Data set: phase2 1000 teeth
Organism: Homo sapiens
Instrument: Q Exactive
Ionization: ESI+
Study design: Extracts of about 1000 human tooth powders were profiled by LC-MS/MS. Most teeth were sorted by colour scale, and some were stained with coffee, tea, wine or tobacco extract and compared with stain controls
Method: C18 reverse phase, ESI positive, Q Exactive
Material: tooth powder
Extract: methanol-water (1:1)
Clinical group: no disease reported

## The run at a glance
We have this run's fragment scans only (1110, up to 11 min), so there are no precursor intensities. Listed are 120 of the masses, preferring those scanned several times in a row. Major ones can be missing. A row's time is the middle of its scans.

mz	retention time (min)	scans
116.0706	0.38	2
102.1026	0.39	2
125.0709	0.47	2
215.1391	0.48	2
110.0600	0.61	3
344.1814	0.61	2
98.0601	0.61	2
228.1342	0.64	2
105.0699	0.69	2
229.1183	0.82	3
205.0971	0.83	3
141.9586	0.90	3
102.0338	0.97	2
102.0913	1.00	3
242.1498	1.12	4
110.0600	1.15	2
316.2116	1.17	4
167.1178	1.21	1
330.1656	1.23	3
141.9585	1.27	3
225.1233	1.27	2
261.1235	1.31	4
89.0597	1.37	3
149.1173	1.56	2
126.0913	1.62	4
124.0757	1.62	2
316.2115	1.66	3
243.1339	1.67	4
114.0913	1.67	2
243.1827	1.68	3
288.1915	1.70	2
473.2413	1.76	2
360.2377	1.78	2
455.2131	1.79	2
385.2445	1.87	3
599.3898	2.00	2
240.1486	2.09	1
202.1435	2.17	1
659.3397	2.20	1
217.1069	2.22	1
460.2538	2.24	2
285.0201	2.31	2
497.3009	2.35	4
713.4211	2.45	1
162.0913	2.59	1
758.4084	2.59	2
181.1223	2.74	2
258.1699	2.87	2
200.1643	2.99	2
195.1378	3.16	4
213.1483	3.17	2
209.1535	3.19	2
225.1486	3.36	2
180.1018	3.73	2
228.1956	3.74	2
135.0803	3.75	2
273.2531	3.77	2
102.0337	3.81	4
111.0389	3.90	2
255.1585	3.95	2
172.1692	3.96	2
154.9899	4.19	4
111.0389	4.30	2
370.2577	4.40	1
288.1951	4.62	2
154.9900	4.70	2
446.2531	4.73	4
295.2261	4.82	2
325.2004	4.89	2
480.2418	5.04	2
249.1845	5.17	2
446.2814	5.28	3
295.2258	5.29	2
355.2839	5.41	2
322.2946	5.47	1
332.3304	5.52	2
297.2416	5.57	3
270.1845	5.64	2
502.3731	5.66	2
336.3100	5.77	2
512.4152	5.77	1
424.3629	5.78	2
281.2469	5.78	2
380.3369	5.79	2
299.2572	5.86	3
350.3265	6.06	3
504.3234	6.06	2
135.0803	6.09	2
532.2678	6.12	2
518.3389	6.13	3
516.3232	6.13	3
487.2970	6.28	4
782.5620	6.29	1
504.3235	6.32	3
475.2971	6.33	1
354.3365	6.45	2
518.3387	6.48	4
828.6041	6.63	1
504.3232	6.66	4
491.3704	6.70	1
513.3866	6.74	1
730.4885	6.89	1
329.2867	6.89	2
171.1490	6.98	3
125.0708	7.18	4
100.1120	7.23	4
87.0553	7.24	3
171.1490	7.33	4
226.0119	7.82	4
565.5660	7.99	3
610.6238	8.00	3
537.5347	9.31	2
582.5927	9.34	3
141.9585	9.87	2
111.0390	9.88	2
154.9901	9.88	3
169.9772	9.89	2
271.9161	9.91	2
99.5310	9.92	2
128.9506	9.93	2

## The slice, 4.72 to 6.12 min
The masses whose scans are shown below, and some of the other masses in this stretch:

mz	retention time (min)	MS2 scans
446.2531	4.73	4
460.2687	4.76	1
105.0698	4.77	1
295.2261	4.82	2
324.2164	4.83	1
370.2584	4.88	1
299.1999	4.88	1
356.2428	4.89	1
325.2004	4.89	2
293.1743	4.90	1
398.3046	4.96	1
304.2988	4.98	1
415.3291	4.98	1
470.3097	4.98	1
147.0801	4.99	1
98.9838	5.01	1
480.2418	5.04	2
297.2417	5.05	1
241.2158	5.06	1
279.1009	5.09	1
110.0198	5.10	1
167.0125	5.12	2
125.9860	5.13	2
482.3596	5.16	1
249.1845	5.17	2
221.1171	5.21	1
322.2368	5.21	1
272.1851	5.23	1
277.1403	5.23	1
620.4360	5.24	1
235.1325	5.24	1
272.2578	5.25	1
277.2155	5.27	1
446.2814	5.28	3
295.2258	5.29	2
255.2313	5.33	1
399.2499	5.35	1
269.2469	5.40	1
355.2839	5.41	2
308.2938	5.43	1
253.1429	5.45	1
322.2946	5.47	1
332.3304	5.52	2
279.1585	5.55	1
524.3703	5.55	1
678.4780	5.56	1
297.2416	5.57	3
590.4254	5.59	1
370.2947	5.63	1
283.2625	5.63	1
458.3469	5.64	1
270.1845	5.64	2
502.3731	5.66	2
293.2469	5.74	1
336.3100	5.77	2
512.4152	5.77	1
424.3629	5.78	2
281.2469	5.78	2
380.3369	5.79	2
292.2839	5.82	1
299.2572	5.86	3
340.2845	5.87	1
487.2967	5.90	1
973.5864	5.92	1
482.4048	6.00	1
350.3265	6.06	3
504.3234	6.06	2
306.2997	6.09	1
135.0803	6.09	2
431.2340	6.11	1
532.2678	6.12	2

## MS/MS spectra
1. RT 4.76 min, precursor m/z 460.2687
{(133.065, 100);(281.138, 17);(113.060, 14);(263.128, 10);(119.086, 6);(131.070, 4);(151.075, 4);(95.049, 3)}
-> Tentative composition C26H38NO6+. (p = 0.84)

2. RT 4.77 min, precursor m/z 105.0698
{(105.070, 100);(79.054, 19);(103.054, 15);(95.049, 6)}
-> Composition C8H9+; not identified further.

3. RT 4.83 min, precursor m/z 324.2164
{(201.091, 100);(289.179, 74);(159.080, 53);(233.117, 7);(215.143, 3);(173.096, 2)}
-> Assigned ions: 289.179 C18H25O3+, 159.080 C11H11O+. Likely formula C18H26O4 ([M+NH4]+, ion C18H30NO4+). (p = 0.89)

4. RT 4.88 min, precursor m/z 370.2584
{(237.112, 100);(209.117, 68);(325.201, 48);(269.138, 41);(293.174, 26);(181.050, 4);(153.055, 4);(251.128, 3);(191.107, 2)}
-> Tentative composition C20H36NO5+. (p = 0.60)

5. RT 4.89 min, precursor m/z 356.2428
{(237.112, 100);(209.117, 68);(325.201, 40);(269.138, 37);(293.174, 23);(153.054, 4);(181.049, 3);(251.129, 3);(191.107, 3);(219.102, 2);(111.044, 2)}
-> Likely formula C19H30O5 ([M+NH4]+, ion C19H34NO5+). A better scan would help confirm this. (p = 0.71)

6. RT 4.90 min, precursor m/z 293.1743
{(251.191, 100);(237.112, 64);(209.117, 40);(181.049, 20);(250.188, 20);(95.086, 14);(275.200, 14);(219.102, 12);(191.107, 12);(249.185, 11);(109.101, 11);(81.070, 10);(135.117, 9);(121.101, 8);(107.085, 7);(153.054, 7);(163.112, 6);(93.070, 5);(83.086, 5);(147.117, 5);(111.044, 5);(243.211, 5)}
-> Assigned product ions: 237.112 C13H17O4+, 209.117 C12H17O3+, 181.049 C9H9O4+. Likely formula C17H24O4 ([M+H]+, ion C17H25O4+). (p = 0.79)

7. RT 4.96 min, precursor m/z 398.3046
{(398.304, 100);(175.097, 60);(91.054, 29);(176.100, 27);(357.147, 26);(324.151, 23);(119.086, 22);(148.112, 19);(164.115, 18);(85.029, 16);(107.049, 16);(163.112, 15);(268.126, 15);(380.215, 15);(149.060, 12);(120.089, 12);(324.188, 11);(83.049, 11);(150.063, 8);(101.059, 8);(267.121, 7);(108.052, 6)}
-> Tentative composition C26H40NO2+.

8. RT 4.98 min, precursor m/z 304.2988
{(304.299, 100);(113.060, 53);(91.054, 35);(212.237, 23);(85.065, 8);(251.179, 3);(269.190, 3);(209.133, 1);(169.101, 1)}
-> [M]+ of C21H38N: Benzododecinium, CCCCCCCCCCCC[N+](C)(C)Cc1ccccc1, or an isomer much like it.

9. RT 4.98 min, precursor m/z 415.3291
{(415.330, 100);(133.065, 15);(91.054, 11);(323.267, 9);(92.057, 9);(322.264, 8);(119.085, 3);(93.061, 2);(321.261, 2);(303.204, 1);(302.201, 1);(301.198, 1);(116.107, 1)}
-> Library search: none. No confident formula. Small ions: 119.085 C9H11+, 91.054 C7H7+. Possible markers: 91.054 (benzyl or tropylium).

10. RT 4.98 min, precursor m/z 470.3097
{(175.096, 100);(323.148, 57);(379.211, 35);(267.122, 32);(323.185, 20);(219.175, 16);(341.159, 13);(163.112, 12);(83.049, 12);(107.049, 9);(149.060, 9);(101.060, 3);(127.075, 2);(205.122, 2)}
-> Likely formula C25H40O7 ([M+NH4]+, ion C25H44NO7+). (p = 0.84).
Candidates for C25H40O7 [M+NH4]+, with the chance of each: CCC(=O)OCC(CO)(CO)COC(=O)CCc1cc(C(C)(C)C)c(O)c(C(C)(C)C)c1 (in silico) 0.20; something else 0.80

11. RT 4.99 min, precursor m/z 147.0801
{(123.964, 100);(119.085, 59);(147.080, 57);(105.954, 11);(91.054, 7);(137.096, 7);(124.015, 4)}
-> Fragment formulas: 119.085 C9H11+, 91.054 C7H7+. Composition C10H11O+; not identified further.

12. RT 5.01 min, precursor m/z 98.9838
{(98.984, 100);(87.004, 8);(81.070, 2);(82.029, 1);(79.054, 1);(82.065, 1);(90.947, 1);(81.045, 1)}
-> Tentative composition H4O4P+. Possibly formed in the source.

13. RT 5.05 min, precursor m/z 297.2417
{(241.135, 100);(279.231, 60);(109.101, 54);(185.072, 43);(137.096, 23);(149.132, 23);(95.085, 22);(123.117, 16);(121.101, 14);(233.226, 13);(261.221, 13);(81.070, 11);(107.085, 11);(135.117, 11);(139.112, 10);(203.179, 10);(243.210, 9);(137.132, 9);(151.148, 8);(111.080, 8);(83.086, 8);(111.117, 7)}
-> Likely formula C18H32O3 ([M+H]+, ion C18H33O3+). (p = 0.76)

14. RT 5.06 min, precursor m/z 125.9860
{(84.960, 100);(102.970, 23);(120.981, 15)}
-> Reads as calcium adduct ion (CaC3H4NO2+). (p = 0.65)

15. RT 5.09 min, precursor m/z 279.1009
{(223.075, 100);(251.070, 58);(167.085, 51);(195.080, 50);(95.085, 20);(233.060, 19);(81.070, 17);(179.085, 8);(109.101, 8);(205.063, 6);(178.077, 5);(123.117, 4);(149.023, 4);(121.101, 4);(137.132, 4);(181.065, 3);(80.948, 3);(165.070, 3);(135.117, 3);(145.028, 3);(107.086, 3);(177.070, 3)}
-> Likely formula C18H14O3 ([M+H]+, ion C18H15O3+). (p = 0.83).
Candidates, with the chance of each: 2-ethoxy-3-phenylnaphthalene-1,4-dione, CCOC1=C(c2ccccc2)C(=O)c2ccccc2C1=O as [M+H]+ 0.49; 2-ethoxy-6-phenylnaphthalene-1,4-dione, CCOC1=CC(=O)c2cc(-c3ccccc3)ccc2C1=O as [M+H]+ 0.07; ethyl 2-[3-(2-hydroxyphenyl)prop-2-enoyl]benzoate, CCOC(=O)c1ccccc1C(=O)C=Cc1ccccc1O as [M+H-H2O]+ 0.04; CCOC1=C(c2ccccc2)C(=O)C(=O)c2ccccc21 as [M+H]+ (in silico) 0.03; something else 0.37

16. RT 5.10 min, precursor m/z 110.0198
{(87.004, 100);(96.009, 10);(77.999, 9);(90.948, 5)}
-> Likely inorganic or metal-containing ion. (p = 0.92)

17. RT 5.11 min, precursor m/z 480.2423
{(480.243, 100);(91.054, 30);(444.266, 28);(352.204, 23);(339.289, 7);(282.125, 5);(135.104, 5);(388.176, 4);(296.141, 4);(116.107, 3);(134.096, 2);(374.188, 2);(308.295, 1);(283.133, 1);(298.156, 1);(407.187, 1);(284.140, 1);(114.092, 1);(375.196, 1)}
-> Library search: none. No confident formula. Mass differences fit HCl to 444.266. Small ions: 134.096 C9H12N+, 116.107 C6H14NO+, 91.054 C7H7+. Possible markers: 91.054 (benzyl or tropylium).

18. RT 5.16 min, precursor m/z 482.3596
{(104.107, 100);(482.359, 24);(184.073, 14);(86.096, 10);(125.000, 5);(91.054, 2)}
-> Likely the lipid LPC O-16:0 (C24H52NO6P, [M+H]+). (p = 0.84)

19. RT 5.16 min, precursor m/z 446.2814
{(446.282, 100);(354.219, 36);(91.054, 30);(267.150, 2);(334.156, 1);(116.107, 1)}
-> [M]+ of C27H41ClNO2; best candidate, uncertain: Strepthonium A, CC(C)(C)CC(C)(C)c1ccc(OCCOCC[N+](C)(C)Cc2ccccc2)c(Cl)c1. (p = 0.65). Likely class: Benzene and substituted derivatives.
Candidates for C27H41ClNO2 [M]+, with the chance of each: Strepthonium A, CC(C)(C)CC(C)(C)c1ccc(OCCOCC[N+](C)(C)Cc2ccccc2)c(Cl)c1 0.65; something else 0.35

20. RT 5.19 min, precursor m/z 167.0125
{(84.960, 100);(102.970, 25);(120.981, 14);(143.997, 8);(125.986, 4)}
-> Likely inorganic or metal-containing ion. (p = 0.80)

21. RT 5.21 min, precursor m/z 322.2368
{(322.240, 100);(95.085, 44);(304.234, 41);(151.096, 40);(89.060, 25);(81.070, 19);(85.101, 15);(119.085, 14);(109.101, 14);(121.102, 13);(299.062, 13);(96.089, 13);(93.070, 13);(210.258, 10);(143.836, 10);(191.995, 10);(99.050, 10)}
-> Assigned product ions: 119.085 C9H11+, 95.085 C7H11+, 85.101 C6H13+, 81.070 C6H9+. Tentative composition C19H32NO3+. (p = 0.51)

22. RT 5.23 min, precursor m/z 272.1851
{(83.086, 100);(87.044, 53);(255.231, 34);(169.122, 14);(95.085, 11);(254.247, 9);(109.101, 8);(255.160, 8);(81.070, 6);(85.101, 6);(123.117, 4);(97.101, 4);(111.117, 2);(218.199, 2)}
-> [M+NH4]+ of C14H22O4; best candidate, uncertain: 6-(2-methylprop-2-enoyloxy)hexyl 2-methylprop-2-enoate, C=C(C)C(=O)OCCCCCCOC(=O)C(=C)C. (p = 0.63).
Candidates for C14H22O4 [M+NH4]+, with the chance of each: 6-(2-methylprop-2-enoyloxy)hexyl 2-methylprop-2-enoate, C=C(C)C(=O)OCCCCCCOC(=O)C(=C)C 0.63; 6-but-2-enoyloxyhexyl but-2-enoate, CC=CC(=O)OCCCCCCOC(=O)C=CC 0.05; something else 0.32

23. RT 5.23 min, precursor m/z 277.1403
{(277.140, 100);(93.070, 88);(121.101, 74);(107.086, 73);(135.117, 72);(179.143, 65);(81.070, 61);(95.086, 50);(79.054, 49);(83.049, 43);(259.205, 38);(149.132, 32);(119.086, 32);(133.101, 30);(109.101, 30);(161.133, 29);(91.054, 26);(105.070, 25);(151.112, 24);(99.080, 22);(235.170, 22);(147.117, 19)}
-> Comes out with scan 22, and together they fit one molecule, C14H22O4, as [M+NH4]+ there and [M+Na]+ here. That would make the ion C14H22NaO4+.

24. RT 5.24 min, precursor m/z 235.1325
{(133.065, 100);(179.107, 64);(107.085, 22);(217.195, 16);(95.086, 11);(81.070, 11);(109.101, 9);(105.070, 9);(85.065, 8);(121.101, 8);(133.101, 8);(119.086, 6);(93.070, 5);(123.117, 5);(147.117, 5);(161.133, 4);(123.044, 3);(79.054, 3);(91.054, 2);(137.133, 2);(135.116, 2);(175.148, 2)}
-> Fragments: 179.107 C11H15O2+, 133.065 C9H9O+, 107.085 C8H11+, 95.086 C7H11+. Likely formula C14H18O3 ([M+H]+, ion C14H19O3+). (p = 0.81)

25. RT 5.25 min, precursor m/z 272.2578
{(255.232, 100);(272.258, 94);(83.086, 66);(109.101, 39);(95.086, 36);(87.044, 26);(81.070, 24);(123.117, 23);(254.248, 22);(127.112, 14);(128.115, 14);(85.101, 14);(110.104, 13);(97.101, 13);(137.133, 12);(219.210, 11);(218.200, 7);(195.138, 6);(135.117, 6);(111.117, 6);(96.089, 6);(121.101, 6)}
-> [M+H]+ of C16H33NO2; a weak lead is Myristoyl Ethanolamide, CCCCCCCCCCCCCC(=O)NCCO or something close to it. (p = 0.60) Likely class: Organonitrogen compounds.

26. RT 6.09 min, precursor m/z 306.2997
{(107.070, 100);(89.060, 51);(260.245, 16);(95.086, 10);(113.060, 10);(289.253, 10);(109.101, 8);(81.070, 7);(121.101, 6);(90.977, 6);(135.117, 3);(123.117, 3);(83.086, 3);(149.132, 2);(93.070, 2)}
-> Assigned ions: 121.101 C9H13+, 109.101 C8H13+, 107.070 C4H11O3+, 95.086 C7H11+, 81.070 C6H9+. [M+NH4]+ of C17H36O3; a weak lead is 2-(2-tridecoxyethoxy)ethanol, CCCCCCCCCCCCCOCCOCCO or something close to it. (p = 0.60)

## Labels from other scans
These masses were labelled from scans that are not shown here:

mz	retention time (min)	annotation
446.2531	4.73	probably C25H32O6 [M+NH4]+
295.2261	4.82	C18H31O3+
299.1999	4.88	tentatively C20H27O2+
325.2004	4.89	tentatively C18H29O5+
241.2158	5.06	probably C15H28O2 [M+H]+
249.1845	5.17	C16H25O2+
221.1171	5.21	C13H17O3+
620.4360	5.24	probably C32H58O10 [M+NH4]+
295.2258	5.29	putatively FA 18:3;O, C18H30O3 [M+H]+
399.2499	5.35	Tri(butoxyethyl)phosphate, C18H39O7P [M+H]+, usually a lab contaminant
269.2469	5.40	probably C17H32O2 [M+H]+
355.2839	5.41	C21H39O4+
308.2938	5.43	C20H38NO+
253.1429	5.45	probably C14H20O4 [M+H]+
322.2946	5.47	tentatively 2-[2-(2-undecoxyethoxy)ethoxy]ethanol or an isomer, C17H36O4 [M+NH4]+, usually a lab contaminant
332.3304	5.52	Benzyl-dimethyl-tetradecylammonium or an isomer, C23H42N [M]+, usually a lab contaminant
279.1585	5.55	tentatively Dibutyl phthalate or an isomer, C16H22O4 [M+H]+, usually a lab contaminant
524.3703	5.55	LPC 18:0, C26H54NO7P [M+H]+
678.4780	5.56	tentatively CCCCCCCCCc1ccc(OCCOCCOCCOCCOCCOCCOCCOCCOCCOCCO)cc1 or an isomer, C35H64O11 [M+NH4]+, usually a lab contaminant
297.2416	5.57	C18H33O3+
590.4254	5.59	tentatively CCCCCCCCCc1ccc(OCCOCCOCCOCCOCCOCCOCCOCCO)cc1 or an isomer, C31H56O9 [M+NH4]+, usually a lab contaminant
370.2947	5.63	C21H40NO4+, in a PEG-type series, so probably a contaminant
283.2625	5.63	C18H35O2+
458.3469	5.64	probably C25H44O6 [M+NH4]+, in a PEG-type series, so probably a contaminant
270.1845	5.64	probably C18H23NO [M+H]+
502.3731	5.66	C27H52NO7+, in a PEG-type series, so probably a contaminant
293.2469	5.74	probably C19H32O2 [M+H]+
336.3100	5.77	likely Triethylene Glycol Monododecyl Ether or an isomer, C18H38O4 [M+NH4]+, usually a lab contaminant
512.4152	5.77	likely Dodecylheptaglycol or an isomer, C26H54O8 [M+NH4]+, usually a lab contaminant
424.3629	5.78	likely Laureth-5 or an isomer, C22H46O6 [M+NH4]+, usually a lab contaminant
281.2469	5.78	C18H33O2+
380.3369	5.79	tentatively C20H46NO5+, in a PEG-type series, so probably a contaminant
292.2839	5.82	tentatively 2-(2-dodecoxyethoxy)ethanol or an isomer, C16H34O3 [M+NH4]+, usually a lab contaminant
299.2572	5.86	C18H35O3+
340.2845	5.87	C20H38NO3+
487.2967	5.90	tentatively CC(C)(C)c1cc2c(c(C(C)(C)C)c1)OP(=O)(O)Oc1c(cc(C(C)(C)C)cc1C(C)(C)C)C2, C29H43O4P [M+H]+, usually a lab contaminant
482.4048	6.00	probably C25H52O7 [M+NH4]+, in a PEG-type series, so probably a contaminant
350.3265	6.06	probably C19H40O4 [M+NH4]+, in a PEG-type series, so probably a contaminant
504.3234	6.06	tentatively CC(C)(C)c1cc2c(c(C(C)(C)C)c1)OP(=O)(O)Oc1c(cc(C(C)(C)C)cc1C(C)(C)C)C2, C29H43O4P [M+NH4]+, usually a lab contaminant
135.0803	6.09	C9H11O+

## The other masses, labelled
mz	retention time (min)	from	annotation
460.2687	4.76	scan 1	tentatively C26H38NO6+
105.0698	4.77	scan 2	probably C8H9+
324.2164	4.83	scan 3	probably C18H26O4 [M+NH4]+
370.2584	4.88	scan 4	tentatively C20H36NO5+
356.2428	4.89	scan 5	probably C19H30O5 [M+NH4]+
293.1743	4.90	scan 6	probably C17H24O4 [M+H]+
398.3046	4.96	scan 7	tentatively C26H40NO2+
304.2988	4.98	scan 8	likely Benzododecinium or an isomer, C21H38N [M]+, usually a lab contaminant
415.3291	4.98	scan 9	unknown
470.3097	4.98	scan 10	probably C25H40O7 [M+NH4]+
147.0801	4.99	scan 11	probably C10H11O+
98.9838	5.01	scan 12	tentatively H4O4P+
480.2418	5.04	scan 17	unknown
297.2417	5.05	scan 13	probably C18H32O3 [M+H]+
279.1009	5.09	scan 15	probably C18H14O3 [M+H]+
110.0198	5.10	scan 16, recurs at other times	probably an inorganic or metal-containing ion (perhaps background, or a peak's tail)
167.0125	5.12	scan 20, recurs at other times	probably an inorganic or metal-containing ion (perhaps background, or a peak's tail)
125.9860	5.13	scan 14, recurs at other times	probably a calcium adduct ion (perhaps background, or a peak's tail)
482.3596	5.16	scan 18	likely LPC O-16:0, C24H52NO6P [M+H]+
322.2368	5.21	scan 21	tentatively C19H32NO3+
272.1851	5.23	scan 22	tentatively 6-(2-methylprop-2-enoyloxy)hexyl 2-methylprop-2-enoate, C14H22O4 [M+NH4]+
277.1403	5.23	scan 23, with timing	probably [M+Na]+ of the molecule that gives 272.1851 (C14H22O4)
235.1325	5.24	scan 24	probably C14H18O3 [M+H]+
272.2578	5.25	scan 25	tentatively Myristoyl Ethanolamide or an isomer, C16H33NO2 [M+H]+
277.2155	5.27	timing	probably [M+H-H2O]+ of the molecule that gives 295.2258 (putatively FA 18:3;O)
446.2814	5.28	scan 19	tentatively Strepthonium A, C27H41ClNO2 [M]+
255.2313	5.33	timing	probably [M+H-NH3]+ of the molecule that gives 272.2578 (tentatively Myristoyl Ethanolamide or an isomer)
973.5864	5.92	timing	probably [2M+H]+ of the molecule that gives 487.2967 (C29H43O4P), usually a lab contaminant
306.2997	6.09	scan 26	tentatively 2-(2-tridecoxyethoxy)ethanol or an isomer, C17H36O3 [M+NH4]+, usually a lab contaminant
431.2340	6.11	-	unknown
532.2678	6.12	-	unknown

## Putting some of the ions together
- At 5.23 min, 2 masses probably come from one molecule, tentatively 6-(2-methylprop-2-enoyloxy)hexyl 2-methylprop-2-enoate (C14H22O4): 272.1851 [M+NH4]+ and 277.1403 [M+Na]+.
- At 5.25 min, 2 masses probably come from one molecule, tentatively Myristoyl Ethanolamide or an isomer (C16H33NO2): 272.2578 [M+H]+ and 255.2313 [M+H-NH3]+.
- At 5.29 min, 2 masses probably come from one molecule, putatively FA 18:3;O (C18H30O3): 295.2258 [M+H]+ and 277.2155 [M+H-H2O]+.
- At 5.90 min, 2 masses probably come from one molecule, tentatively CC(C)(C)c1cc2c(c(C(C)(C)C)c1)OP(=O)(O)Oc1c(cc(C(C)(C)C)cc1C(C)(C)C)C2 (C29H43O4P), usually a lab contaminant: 487.2967 [M+H]+ and 973.5864 [2M+H]+.